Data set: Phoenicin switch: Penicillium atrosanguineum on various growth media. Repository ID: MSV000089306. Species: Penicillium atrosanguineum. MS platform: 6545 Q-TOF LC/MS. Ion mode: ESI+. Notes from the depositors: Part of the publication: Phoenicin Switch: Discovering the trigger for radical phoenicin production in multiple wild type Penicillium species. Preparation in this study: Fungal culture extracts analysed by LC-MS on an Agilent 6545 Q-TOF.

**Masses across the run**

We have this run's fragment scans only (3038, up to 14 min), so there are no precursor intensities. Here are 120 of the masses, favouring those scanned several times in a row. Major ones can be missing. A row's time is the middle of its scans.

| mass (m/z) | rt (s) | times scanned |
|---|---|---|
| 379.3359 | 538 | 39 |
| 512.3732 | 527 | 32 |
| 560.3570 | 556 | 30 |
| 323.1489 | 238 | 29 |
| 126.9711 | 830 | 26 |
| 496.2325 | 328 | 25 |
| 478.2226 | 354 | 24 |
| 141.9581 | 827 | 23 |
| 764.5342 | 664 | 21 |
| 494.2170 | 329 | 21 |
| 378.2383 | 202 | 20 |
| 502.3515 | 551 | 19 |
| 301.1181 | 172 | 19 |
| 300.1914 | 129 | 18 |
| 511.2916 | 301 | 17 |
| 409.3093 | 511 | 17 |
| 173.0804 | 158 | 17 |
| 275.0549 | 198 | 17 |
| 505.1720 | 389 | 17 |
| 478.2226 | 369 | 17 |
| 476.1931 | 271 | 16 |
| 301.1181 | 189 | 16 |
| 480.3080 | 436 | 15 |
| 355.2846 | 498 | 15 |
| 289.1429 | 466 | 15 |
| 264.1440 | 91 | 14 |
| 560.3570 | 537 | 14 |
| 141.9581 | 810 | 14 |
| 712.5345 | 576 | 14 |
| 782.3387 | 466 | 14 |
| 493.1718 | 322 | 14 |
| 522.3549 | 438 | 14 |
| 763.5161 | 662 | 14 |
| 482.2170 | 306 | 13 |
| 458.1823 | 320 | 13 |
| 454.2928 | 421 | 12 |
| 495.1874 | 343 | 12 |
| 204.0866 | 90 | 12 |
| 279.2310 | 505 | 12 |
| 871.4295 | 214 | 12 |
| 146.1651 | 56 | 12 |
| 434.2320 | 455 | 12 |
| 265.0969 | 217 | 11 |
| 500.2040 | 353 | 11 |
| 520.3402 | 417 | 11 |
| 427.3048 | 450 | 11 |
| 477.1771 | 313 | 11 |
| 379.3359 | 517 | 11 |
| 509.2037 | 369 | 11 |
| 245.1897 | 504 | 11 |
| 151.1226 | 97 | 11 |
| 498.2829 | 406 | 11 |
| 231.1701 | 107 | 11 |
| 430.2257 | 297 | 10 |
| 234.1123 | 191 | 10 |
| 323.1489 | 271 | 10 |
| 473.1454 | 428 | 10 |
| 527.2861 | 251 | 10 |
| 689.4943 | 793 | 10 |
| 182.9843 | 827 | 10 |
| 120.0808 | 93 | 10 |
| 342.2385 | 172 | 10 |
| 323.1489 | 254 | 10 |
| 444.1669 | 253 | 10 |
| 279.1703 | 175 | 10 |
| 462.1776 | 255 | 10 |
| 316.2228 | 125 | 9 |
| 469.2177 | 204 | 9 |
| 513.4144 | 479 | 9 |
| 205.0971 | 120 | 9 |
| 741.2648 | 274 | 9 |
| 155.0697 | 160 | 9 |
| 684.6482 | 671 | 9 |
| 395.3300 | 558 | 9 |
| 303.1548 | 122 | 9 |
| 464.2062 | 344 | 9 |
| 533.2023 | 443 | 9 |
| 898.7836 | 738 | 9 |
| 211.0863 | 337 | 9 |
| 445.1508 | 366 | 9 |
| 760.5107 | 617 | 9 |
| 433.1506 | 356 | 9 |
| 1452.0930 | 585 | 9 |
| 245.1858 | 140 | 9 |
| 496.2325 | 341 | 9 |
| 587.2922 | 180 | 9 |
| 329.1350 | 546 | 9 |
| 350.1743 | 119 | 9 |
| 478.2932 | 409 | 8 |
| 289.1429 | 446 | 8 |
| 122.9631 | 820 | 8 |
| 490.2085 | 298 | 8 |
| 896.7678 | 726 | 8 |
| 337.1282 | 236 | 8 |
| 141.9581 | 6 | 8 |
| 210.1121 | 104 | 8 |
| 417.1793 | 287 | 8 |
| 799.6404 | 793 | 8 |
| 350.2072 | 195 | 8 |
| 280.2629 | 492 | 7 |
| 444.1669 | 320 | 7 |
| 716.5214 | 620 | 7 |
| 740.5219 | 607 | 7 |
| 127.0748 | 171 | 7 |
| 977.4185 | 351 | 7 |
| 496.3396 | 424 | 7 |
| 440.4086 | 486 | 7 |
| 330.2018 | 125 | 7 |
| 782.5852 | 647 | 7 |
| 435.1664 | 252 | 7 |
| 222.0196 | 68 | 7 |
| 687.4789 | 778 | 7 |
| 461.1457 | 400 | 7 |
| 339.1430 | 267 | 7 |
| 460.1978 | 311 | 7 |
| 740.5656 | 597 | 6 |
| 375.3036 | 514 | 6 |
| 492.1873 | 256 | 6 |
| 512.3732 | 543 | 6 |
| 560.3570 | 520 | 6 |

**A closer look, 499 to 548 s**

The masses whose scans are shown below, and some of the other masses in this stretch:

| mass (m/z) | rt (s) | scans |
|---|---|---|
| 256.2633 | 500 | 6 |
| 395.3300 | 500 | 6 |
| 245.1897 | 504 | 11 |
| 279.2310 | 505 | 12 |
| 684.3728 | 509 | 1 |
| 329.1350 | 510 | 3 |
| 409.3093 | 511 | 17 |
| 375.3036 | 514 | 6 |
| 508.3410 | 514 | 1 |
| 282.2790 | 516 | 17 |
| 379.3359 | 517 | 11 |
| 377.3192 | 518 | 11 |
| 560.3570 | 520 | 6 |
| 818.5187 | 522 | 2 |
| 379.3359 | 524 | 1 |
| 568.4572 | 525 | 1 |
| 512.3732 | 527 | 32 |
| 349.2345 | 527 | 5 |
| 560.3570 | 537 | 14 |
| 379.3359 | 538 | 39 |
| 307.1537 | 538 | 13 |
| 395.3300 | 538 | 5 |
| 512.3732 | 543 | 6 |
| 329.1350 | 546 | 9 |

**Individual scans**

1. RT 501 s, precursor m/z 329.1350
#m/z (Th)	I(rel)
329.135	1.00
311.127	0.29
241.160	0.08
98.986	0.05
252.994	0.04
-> Ion formula C17H22NaO5+; adduct and structure open. This ion alone may not settle the call.

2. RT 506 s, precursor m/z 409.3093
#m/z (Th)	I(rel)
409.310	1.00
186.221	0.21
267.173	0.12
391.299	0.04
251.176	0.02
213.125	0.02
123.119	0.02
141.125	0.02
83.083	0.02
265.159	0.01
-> Precursor loses H2O to 391.299. Candidate ion formulas, none certain: C20H45N2O4S+ 0.15. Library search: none.

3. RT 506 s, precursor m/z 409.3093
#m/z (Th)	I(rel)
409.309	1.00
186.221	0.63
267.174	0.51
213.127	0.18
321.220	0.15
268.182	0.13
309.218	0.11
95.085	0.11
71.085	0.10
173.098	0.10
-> Best ion formula, uncertain: C28H41O2+. This spectrum alone may not be enough to confirm it.
Annotated peaks: 71.085 = C5H11+ | 95.085 = C7H11+ | 213.127 = C15H17O+ | 267.174 = C19H23O+ | 268.182 = C19H24O+• | 409.309 = precursor

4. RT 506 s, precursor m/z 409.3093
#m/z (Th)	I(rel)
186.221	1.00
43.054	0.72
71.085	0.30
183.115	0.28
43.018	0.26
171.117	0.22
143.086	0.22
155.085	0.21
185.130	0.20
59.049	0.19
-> Best ion formula, uncertain: C28H41O2+. This spectrum alone may not be enough to confirm it.
Annotated peaks: 43.018 = C2H3O+ | 43.054 = C3H7+ | 59.049 = C3H7O+ | 71.085 = C5H11+ | 143.086 = C11H11+ | 155.085 = C12H11+ | 171.117 = C13H15+

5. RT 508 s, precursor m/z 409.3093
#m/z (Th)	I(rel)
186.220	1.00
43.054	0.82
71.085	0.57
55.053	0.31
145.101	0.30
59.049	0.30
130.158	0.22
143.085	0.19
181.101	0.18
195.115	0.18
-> By mass alone: 145.101 C11H13+, 143.085 C11H11+, 71.085 C5H11+, 59.049 C3H7O+, 43.054 C3H7+. No formula scored well. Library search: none.

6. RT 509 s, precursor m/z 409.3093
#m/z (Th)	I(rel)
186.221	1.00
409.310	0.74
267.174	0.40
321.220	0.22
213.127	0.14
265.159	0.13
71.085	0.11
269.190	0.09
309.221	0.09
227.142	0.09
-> By mass alone: 71.085 C5H11+. No formula scored well. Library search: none.

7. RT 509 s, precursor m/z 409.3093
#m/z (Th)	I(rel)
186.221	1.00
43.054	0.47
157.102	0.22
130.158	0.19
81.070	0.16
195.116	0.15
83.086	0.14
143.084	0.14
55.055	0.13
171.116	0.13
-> By mass alone: 171.116 C13H15+, 130.158 C8H20N+, 83.086 C6H11+, 43.054 C3H7+. Candidate ion formulas, none certain: C20H45N2O4S+ 0.14. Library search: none.

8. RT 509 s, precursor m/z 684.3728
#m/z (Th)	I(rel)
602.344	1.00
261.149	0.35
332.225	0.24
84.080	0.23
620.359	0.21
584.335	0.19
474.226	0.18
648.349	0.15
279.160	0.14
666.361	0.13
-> Precursor loses H2O to 666.361. By mass alone: 84.080 C5H10N+. Often a marker: 84.080 (lysine or pipecolate immonium); isomers are possible. No formula scored well. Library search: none.

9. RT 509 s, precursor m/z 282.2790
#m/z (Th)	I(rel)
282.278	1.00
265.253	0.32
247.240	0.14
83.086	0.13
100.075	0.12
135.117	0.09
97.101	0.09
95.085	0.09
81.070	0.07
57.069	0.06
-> A weak lead: FA 18:1 amide, C18H35NO, [M+H]+.
Annotated peaks: 81.070 = C6H9+ | 83.086 = C6H11+ | 95.085 = C7H11+ | 97.101 = C7H13+ | 100.075 = C5H10NO+ | 135.117 = C10H15+ | 265.253 = C18H33O+ (NH3 lost) | 282.278 = precursor

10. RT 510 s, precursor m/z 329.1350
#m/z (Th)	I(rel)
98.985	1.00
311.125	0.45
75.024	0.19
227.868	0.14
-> Likely formula C17H22O5 ([M+Na]+, ion C17H22NaO5+). This ion alone may not settle the call.
Annotated peaks: 311.125 = C17H20NaO4+ (H2O lost)

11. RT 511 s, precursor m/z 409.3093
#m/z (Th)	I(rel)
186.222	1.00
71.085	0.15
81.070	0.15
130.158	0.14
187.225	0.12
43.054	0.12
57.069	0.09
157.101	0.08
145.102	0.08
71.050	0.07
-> Best ion formula, uncertain: C28H41O2+. This spectrum alone may not be enough to confirm it. Some main peaks are unassigned, so the spectrum may be mixed.

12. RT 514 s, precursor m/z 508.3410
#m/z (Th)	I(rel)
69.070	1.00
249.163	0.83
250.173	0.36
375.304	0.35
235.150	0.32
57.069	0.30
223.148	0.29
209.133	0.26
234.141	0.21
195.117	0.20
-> By mass alone: 69.070 C5H9+. No formula scored well. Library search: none.

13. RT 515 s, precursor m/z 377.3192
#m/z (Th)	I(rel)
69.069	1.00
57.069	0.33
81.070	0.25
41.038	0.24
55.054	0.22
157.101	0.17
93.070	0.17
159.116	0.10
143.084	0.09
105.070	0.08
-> Best ion formula, uncertain: C28H41+. Class: Steroids and steroid derivatives. A better scan would help confirm this.
Annotated peaks: 41.038 = C3H5+ | 55.054 = C4H7+ | 57.069 = C4H9+ | 69.069 = C5H9+ | 81.070 = C6H9+ | 93.070 = C7H9+ | 105.070 = C8H9+ | 157.101 = C12H13+

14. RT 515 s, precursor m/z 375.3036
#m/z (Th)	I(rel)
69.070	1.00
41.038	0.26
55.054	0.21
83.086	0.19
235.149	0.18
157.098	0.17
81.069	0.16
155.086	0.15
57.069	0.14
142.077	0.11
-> Ion formula C28H39+; adduct and structure open. A better scan would help confirm this.
Annotated peaks: 41.038 = C3H5+ | 55.054 = C4H7+ | 57.069 = C4H9+ | 69.070 = C5H9+ | 83.086 = C6H11+ | 142.077 = C11H10+• | 155.086 = C12H11+

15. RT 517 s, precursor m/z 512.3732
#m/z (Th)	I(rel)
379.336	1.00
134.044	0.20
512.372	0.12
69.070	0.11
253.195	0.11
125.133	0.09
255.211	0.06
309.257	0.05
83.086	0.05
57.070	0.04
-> Ion formula C32H50NO4+; adduct and structure open.
Annotated peaks: 57.070 = C4H9+ | 69.070 = C5H9+ | 83.086 = C6H11+ | 125.133 = C9H17+ | 134.044 = C4H8NO4+ | 253.195 = C19H25+ | 255.211 = C19H27+ | 309.257 = C23H33+ | 379.336 = C28H43+ | 512.372 = precursor

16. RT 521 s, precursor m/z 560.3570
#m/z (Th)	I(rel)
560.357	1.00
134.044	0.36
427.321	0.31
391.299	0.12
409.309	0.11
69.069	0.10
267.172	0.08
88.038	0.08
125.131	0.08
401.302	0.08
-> Likely formula C32H49NO7 ([M+H]+, ion C32H50NO7+). A better scan would help confirm this.
Annotated peaks: 88.038 = C3H6NO2+ | 134.044 = C4H8NO4+ | 391.299 = C28H39O+ | 409.309 = C28H41O2+ | 427.321 = C28H43O3+ | 560.357 = precursor

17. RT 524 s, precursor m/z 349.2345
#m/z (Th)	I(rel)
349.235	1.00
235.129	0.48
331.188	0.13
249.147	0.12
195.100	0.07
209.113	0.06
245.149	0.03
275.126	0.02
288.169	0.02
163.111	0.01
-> No formula scored well. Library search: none.

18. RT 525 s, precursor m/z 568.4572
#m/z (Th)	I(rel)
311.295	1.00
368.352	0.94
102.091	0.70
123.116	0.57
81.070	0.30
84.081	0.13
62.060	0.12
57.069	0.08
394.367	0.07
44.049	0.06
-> Likely formula C33H61NO6 ([M+H]+, ion C33H62NO6+). Class: Fatty Acyls.
Possible structures for C33H61NO6 [M+H]+ (probability): CCCCCCCCCCCCCCCCCC(=O)OCCN1C(C)(C)CC(OC(=O)CCC(=O)O)CC1(C)C (in silico), p=0.22 | something else, p=0.78
Annotated peaks: 44.049 = C2H6N+ | 57.069 = C4H9+ | 62.060 = C2H8NO+ | 81.070 = C6H9+ | 84.081 = C5H10N+ | 102.091 = C5H12NO+ | 123.116 = C9H15+ | 311.295 = C20H39O2+ | 368.352 = C23H46NO2+ | 394.367 = C25H48NO2+

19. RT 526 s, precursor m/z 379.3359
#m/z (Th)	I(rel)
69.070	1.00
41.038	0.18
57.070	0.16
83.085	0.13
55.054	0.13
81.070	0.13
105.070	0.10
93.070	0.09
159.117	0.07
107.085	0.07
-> Ion formula C28H43+; adduct and structure open. Class: Steroids and steroid derivatives. A better scan would help confirm this.
Possible structures (probability): Ergosterol, CC(C)C(C)C=CC(C)C1CCC2C3=CC=C4CC(O)CCC4(C)C3CCC21C as [M+H-H2O]+, p=0.23 | CC(C)C(C)C=CC(C)C1CCC2C3C(O)C=C4CC(O)CCC4(C)C3CCC12C as [M+H-2H2O]+, p=0.07 | CC1=C(C=CC2=CCCC3(C)C2CCC3C(C)C=CC(C)C(C)C)CC(O)CC1 as [M+H-H2O]+, p=0.04 | ergosta-7,22-diene-3beta,6beta-diol, CC(C)C(C)C=CC(C)C1CCC2C3=CC(O)C4CC(O)CCC4(C)C3CCC21C as [M+H-2H2O]+, p=0.03 | something else, p=0.63
Annotated peaks: 41.038 = C3H5+ | 55.054 = C4H7+ | 57.070 = C4H9+ | 69.070 = C5H9+ | 81.070 = C6H9+ | 83.085 = C6H11+ | 93.070 = C7H9+ | 105.070 = C8H9+ | 107.085 = C8H11+ | 159.117 = C12H15+

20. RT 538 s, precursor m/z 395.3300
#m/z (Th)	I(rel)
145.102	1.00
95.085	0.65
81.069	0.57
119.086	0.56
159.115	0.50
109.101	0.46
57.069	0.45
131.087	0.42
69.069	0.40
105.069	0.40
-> Best ion formula, uncertain: C28H43O+.
Possible structures for C28H44O2 [M+H-H2O]+ (probability): 1alpha-hydroxyvitamin D2, C=C1C(=CC=C2CCCC3(C)C2CCC3C(C)C=CC(C)C(C)C)CC(O)CC1O, p=0.25 | something else, p=0.75
Annotated peaks: 81.069 = C6H9+ | 95.085 = C7H11+ | 105.069 = C8H9+ | 109.101 = C8H13+ | 119.086 = C9H11+ | 145.102 = C11H13+

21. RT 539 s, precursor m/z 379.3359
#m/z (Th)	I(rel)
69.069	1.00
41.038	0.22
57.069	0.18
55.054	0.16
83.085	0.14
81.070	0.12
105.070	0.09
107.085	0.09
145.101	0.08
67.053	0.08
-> Ion formula C28H43+; adduct and structure open. Class: Steroids and steroid derivatives. A better scan would help confirm this.
Possible structures (probability): Ergosterol, CC(C)C(C)C=CC(C)C1CCC2C3=CC=C4CC(O)CCC4(C)C3CCC21C as [M+H-H2O]+, p=0.23 | CC(C)C(C)C=CC(C)C1CCC2C3C(O)C=C4CC(O)CCC4(C)C3CCC12C as [M+H-2H2O]+, p=0.07 | CC1=C(C=CC2=CCCC3(C)C2CCC3C(C)C=CC(C)C(C)C)CC(O)CC1 as [M+H-H2O]+, p=0.04 | ergosta-7,22-diene-3beta,6beta-diol, CC(C)C(C)C=CC(C)C1CCC2C3=CC(O)C4CC(O)CCC4(C)C3CCC21C as [M+H-2H2O]+, p=0.03 | something else, p=0.63
Annotated peaks: 41.038 = C3H5+ | 55.054 = C4H7+ | 57.069 = C4H9+ | 67.053 = C5H7+ | 69.069 = C5H9+ | 81.070 = C6H9+ | 83.085 = C6H11+ | 105.070 = C8H9+ | 107.085 = C8H11+ | 145.101 = C11H13+

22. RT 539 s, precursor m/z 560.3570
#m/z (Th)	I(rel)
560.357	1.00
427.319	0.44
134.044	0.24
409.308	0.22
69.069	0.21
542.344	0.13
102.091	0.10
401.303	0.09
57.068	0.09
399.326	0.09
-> Best ion formula, uncertain: C32H50NO7+.
Annotated peaks: 69.069 = C5H9+ | 102.091 = C5H12NO+ | 134.044 = C4H8NO4+ | 399.326 = C27H43O2+ | 427.319 = C28H43O3+ | 560.357 = precursor

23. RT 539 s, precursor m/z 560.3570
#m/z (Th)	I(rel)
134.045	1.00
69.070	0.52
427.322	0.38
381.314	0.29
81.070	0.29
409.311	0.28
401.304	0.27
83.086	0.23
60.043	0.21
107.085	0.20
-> Likely formula C32H49NO7 ([M+H]+, ion C32H50NO7+).
Annotated peaks: 60.043 = C2H6NO+ | 69.070 = C5H9+ | 81.070 = C6H9+ | 83.086 = C6H11+ | 107.085 = C8H11+ | 134.045 = C4H8NO4+ | 381.314 = C27H41O+ | 401.304 = C26H41O3+ | 409.311 = C28H41O2+ | 427.322 = C31H41N+•

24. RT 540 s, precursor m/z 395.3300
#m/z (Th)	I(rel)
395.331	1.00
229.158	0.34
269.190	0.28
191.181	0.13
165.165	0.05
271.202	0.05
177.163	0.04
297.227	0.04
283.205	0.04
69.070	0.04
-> Best ion formula, uncertain: C28H43O+.
Possible structures (probability): Cerevisterol, CC(C)C(C)C=CC(C)C1CCC2C3=CC(O)C4(O)CC(O)CCC4(C)C3CCC21C as [M+H-2H2O]+, p=0.25 | CC(=CCC(C)C)C(C)C1CCC2C3=CC(=O)C45CC4CCC5(C)C3CCC21C as [M+H]+, p=0.03 | something else, p=0.72
Annotated peaks: 69.070 = C5H9+ | 229.158 = C16H21O+ | 269.190 = C19H25O+ | 283.205 = C20H27O+ | 395.331 = precursor

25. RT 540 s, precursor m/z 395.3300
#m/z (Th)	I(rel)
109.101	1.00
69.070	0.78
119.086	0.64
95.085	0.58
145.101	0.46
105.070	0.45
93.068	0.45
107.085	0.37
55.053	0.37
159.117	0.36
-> Best ion formula, uncertain: C28H43O+. A better scan would help confirm this.
Possible structures for C28H44O2 [M+H-H2O]+ (probability): 1alpha-hydroxyvitamin D2, C=C1C(=CC=C2CCCC3(C)C2CCC3C(C)C=CC(C)C(C)C)CC(O)CC1O, p=0.18 | something else, p=0.82
Annotated peaks: 69.070 = C5H9+ | 95.085 = C7H11+ | 105.070 = C8H9+ | 107.085 = C8H11+ | 109.101 = C8H13+ | 119.086 = C9H11+ | 145.101 = C11H13+ | 159.117 = C12H15+

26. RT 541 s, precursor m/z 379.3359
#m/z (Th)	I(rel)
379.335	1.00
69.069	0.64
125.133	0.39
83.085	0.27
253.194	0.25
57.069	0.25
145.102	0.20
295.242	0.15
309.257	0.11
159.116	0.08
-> Tentatively Ergosterol, CC(C)C(C)C=CC(C)C1CCC2C3=CC=C4CC(O)CCC4(C)C3CCC21C (C28H44O, [M+H-H2O]+).
Possible structures for C28H44O [M+H-H2O]+ (probability): Ergosterol, CC(C)C(C)C=CC(C)C1CCC2C3=CC=C4CC(O)CCC4(C)C3CCC21C, p=0.64 | something else, p=0.36
Annotated peaks: 57.069 = C4H9+ | 69.069 = C5H9+ | 83.085 = C6H11+ | 125.133 = C9H17+ | 145.102 = C11H13+ | 159.116 = C12H15+ | 253.194 = C19H25+ | 295.242 = C22H31+ (C6H12 lost) | 309.257 = C23H33+ (C5H10 lost) | 379.335 = precursor

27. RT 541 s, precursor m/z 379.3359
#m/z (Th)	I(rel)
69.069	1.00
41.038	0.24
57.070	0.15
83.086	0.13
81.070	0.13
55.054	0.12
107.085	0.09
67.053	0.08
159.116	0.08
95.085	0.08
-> Ion formula C28H43+; adduct and structure open. A better scan would help confirm this.
Possible structures (probability): Ergosterol, CC(C)C(C)C=CC(C)C1CCC2C3=CC=C4CC(O)CCC4(C)C3CCC21C as [M+H-H2O]+, p=0.23 | CC(C)C(C)C=CC(C)C1CCC2C3C(O)C=C4CC(O)CCC4(C)C3CCC12C as [M+H-2H2O]+, p=0.07 | CC1=C(C=CC2=CCCC3(C)C2CCC3C(C)C=CC(C)C(C)C)CC(O)CC1 as [M+H-H2O]+, p=0.04 | ergosta-7,22-diene-3beta,6beta-diol, CC(C)C(C)C=CC(C)C1CCC2C3=CC(O)C4CC(O)CCC4(C)C3CCC21C as [M+H-2H2O]+, p=0.03 | something else, p=0.63
Annotated peaks: 41.038 = C3H5+ | 55.054 = C4H7+ | 57.070 = C4H9+ | 69.069 = C5H9+ | 81.070 = C6H9+ | 83.086 = C6H11+ | 95.085 = C7H11+ | 107.085 = C8H11+ | 159.116 = C12H15+

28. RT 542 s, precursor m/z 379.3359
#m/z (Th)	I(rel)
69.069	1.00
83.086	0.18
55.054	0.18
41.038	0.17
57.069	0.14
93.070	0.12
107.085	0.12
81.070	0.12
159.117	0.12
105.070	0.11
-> Ion formula C28H43+; adduct and structure open. Class: Steroids and steroid derivatives. A better scan would help confirm this.
Possible structures (probability): Ergosterol, CC(C)C(C)C=CC(C)C1CCC2C3=CC=C4CC(O)CCC4(C)C3CCC21C as [M+H-H2O]+, p=0.23 | CC(C)C(C)C=CC(C)C1CCC2C3C(O)C=C4CC(O)CCC4(C)C3CCC12C as [M+H-2H2O]+, p=0.07 | CC1=C(C=CC2=CCCC3(C)C2CCC3C(C)C=CC(C)C(C)C)CC(O)CC1 as [M+H-H2O]+, p=0.04 | ergosta-7,22-diene-3beta,6beta-diol, CC(C)C(C)C=CC(C)C1CCC2C3=CC(O)C4CC(O)CCC4(C)C3CCC21C as [M+H-2H2O]+, p=0.03 | something else, p=0.63
Annotated peaks: 41.038 = C3H5+ | 55.054 = C4H7+ | 57.069 = C4H9+ | 69.069 = C5H9+ | 81.070 = C6H9+ | 83.086 = C6H11+ | 93.070 = C7H9+ | 105.070 = C8H9+ | 107.085 = C8H11+ | 159.117 = C12H15+

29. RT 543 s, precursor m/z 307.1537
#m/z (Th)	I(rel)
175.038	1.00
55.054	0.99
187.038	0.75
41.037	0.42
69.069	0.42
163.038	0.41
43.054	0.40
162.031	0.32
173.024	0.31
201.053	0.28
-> Best ion formula, uncertain: C17H23O5+. A better scan would help confirm this.

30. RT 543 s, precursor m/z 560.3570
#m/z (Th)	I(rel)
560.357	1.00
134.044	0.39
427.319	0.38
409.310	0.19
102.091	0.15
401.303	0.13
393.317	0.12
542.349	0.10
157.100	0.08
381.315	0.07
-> Best ion formula, uncertain: C32H50NO7+.

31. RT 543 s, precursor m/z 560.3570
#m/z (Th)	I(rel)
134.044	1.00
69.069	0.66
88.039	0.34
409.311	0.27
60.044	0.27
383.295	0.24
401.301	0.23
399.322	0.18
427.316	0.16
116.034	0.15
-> Likely formula C32H49NO7 ([M+H]+, ion C32H50NO7+).
Annotated peaks: 60.044 = C2H6NO+ | 69.069 = C5H9+ | 88.039 = C3H6NO2+ | 116.034 = C4H6NO3+ | 134.044 = C4H8NO4+ | 383.295 = C26H39O2+ | 409.311 = C28H41O2+

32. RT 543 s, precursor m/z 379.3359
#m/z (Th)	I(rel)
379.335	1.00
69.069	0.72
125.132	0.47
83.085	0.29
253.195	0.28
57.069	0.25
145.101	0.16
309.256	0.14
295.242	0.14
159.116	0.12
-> Tentatively Ergosterol, CC(C)C(C)C=CC(C)C1CCC2C3=CC=C4CC(O)CCC4(C)C3CCC21C (C28H44O, [M+H-H2O]+). Class: Steroids and steroid derivatives.
Possible structures for C28H44O [M+H-H2O]+ (probability): Ergosterol, CC(C)C(C)C=CC(C)C1CCC2C3=CC=C4CC(O)CCC4(C)C3CCC21C, p=0.64 | something else, p=0.36
Annotated peaks: 57.069 = C4H9+ | 69.069 = C5H9+ | 83.085 = C6H11+ | 125.132 = C9H17+ | 145.101 = C11H13+ | 253.195 = C19H25+ | 295.242 = C22H31+ (C6H12 lost) | 379.335 = precursor

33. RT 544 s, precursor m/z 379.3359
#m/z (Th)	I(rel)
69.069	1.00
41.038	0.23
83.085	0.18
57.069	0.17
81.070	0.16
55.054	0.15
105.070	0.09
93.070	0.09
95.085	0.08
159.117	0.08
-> Ion formula C28H43+; adduct and structure open. Class: Steroids and steroid derivatives. A better scan would help confirm this.
Possible structures (probability): Ergosterol, CC(C)C(C)C=CC(C)C1CCC2C3=CC=C4CC(O)CCC4(C)C3CCC21C as [M+H-H2O]+, p=0.23 | CC(C)C(C)C=CC(C)C1CCC2C3C(O)C=C4CC(O)CCC4(C)C3CCC12C as [M+H-2H2O]+, p=0.07 | CC1=C(C=CC2=CCCC3(C)C2CCC3C(C)C=CC(C)C(C)C)CC(O)CC1 as [M+H-H2O]+, p=0.04 | ergosta-7,22-diene-3beta,6beta-diol, CC(C)C(C)C=CC(C)C1CCC2C3=CC(O)C4CC(O)CCC4(C)C3CCC21C as [M+H-2H2O]+, p=0.03 | something else, p=0.63
Annotated peaks: 41.038 = C3H5+ | 55.054 = C4H7+ | 57.069 = C4H9+ | 69.069 = C5H9+ | 81.070 = C6H9+ | 83.085 = C6H11+ | 93.070 = C7H9+ | 95.085 = C7H11+ | 105.070 = C8H9+ | 159.117 = C12H15+

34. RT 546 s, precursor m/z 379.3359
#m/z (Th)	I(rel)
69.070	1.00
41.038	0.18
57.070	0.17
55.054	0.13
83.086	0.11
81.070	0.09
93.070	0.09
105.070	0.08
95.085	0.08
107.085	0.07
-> Ion formula C28H43+; adduct and structure open. A better scan would help confirm this.
Possible structures (probability): Ergosterol, CC(C)C(C)C=CC(C)C1CCC2C3=CC=C4CC(O)CCC4(C)C3CCC21C as [M+H-H2O]+, p=0.23 | CC(C)C(C)C=CC(C)C1CCC2C3C(O)C=C4CC(O)CCC4(C)C3CCC12C as [M+H-2H2O]+, p=0.07 | CC1=C(C=CC2=CCCC3(C)C2CCC3C(C)C=CC(C)C(C)C)CC(O)CC1 as [M+H-H2O]+, p=0.04 | ergosta-7,22-diene-3beta,6beta-diol, CC(C)C(C)C=CC(C)C1CCC2C3=CC(O)C4CC(O)CCC4(C)C3CCC21C as [M+H-2H2O]+, p=0.03 | something else, p=0.63
Annotated peaks: 41.038 = C3H5+ | 55.054 = C4H7+ | 57.070 = C4H9+ | 69.070 = C5H9+ | 81.070 = C6H9+ | 83.086 = C6H11+ | 93.070 = C7H9+ | 95.085 = C7H11+ | 105.070 = C8H9+ | 107.085 = C8H11+

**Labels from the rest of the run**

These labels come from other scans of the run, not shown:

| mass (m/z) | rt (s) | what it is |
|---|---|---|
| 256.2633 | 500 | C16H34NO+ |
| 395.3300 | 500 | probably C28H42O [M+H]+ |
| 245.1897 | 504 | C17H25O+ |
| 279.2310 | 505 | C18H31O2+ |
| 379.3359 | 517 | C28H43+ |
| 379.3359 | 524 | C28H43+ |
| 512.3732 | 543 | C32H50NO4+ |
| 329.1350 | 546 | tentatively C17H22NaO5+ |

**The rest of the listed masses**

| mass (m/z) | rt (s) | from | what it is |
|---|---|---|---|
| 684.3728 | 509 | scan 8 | unassigned |
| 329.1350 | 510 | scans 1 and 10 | probably C17H22O5 [M+Na]+ |
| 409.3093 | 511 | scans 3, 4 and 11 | tentatively C28H41O2+ |
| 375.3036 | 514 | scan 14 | probably C28H39+ |
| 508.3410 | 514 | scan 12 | unassigned |
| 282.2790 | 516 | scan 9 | tentatively FA 18:1 amide, C18H35NO [M+H]+, usually a lab contaminant |
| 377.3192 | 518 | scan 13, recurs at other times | tentatively C28H41+ (perhaps background, or a peak's tail) |
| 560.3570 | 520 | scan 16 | probably C32H49NO7 [M+H]+ |
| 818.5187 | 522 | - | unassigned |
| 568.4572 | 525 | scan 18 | probably C33H61NO6 [M+H]+ |
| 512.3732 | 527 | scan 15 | C32H50NO4+ |
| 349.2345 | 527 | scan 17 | unassigned |
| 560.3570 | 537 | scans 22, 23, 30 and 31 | probably C32H49NO7 [M+H]+ |
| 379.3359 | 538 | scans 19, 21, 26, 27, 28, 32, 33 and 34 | tentatively Ergosterol, C28H44O [M+H-H2O]+ |
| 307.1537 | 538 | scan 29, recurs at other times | tentatively C17H23O5+ (perhaps background, or a peak's tail) |
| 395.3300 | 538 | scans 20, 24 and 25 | tentatively C28H43O+ |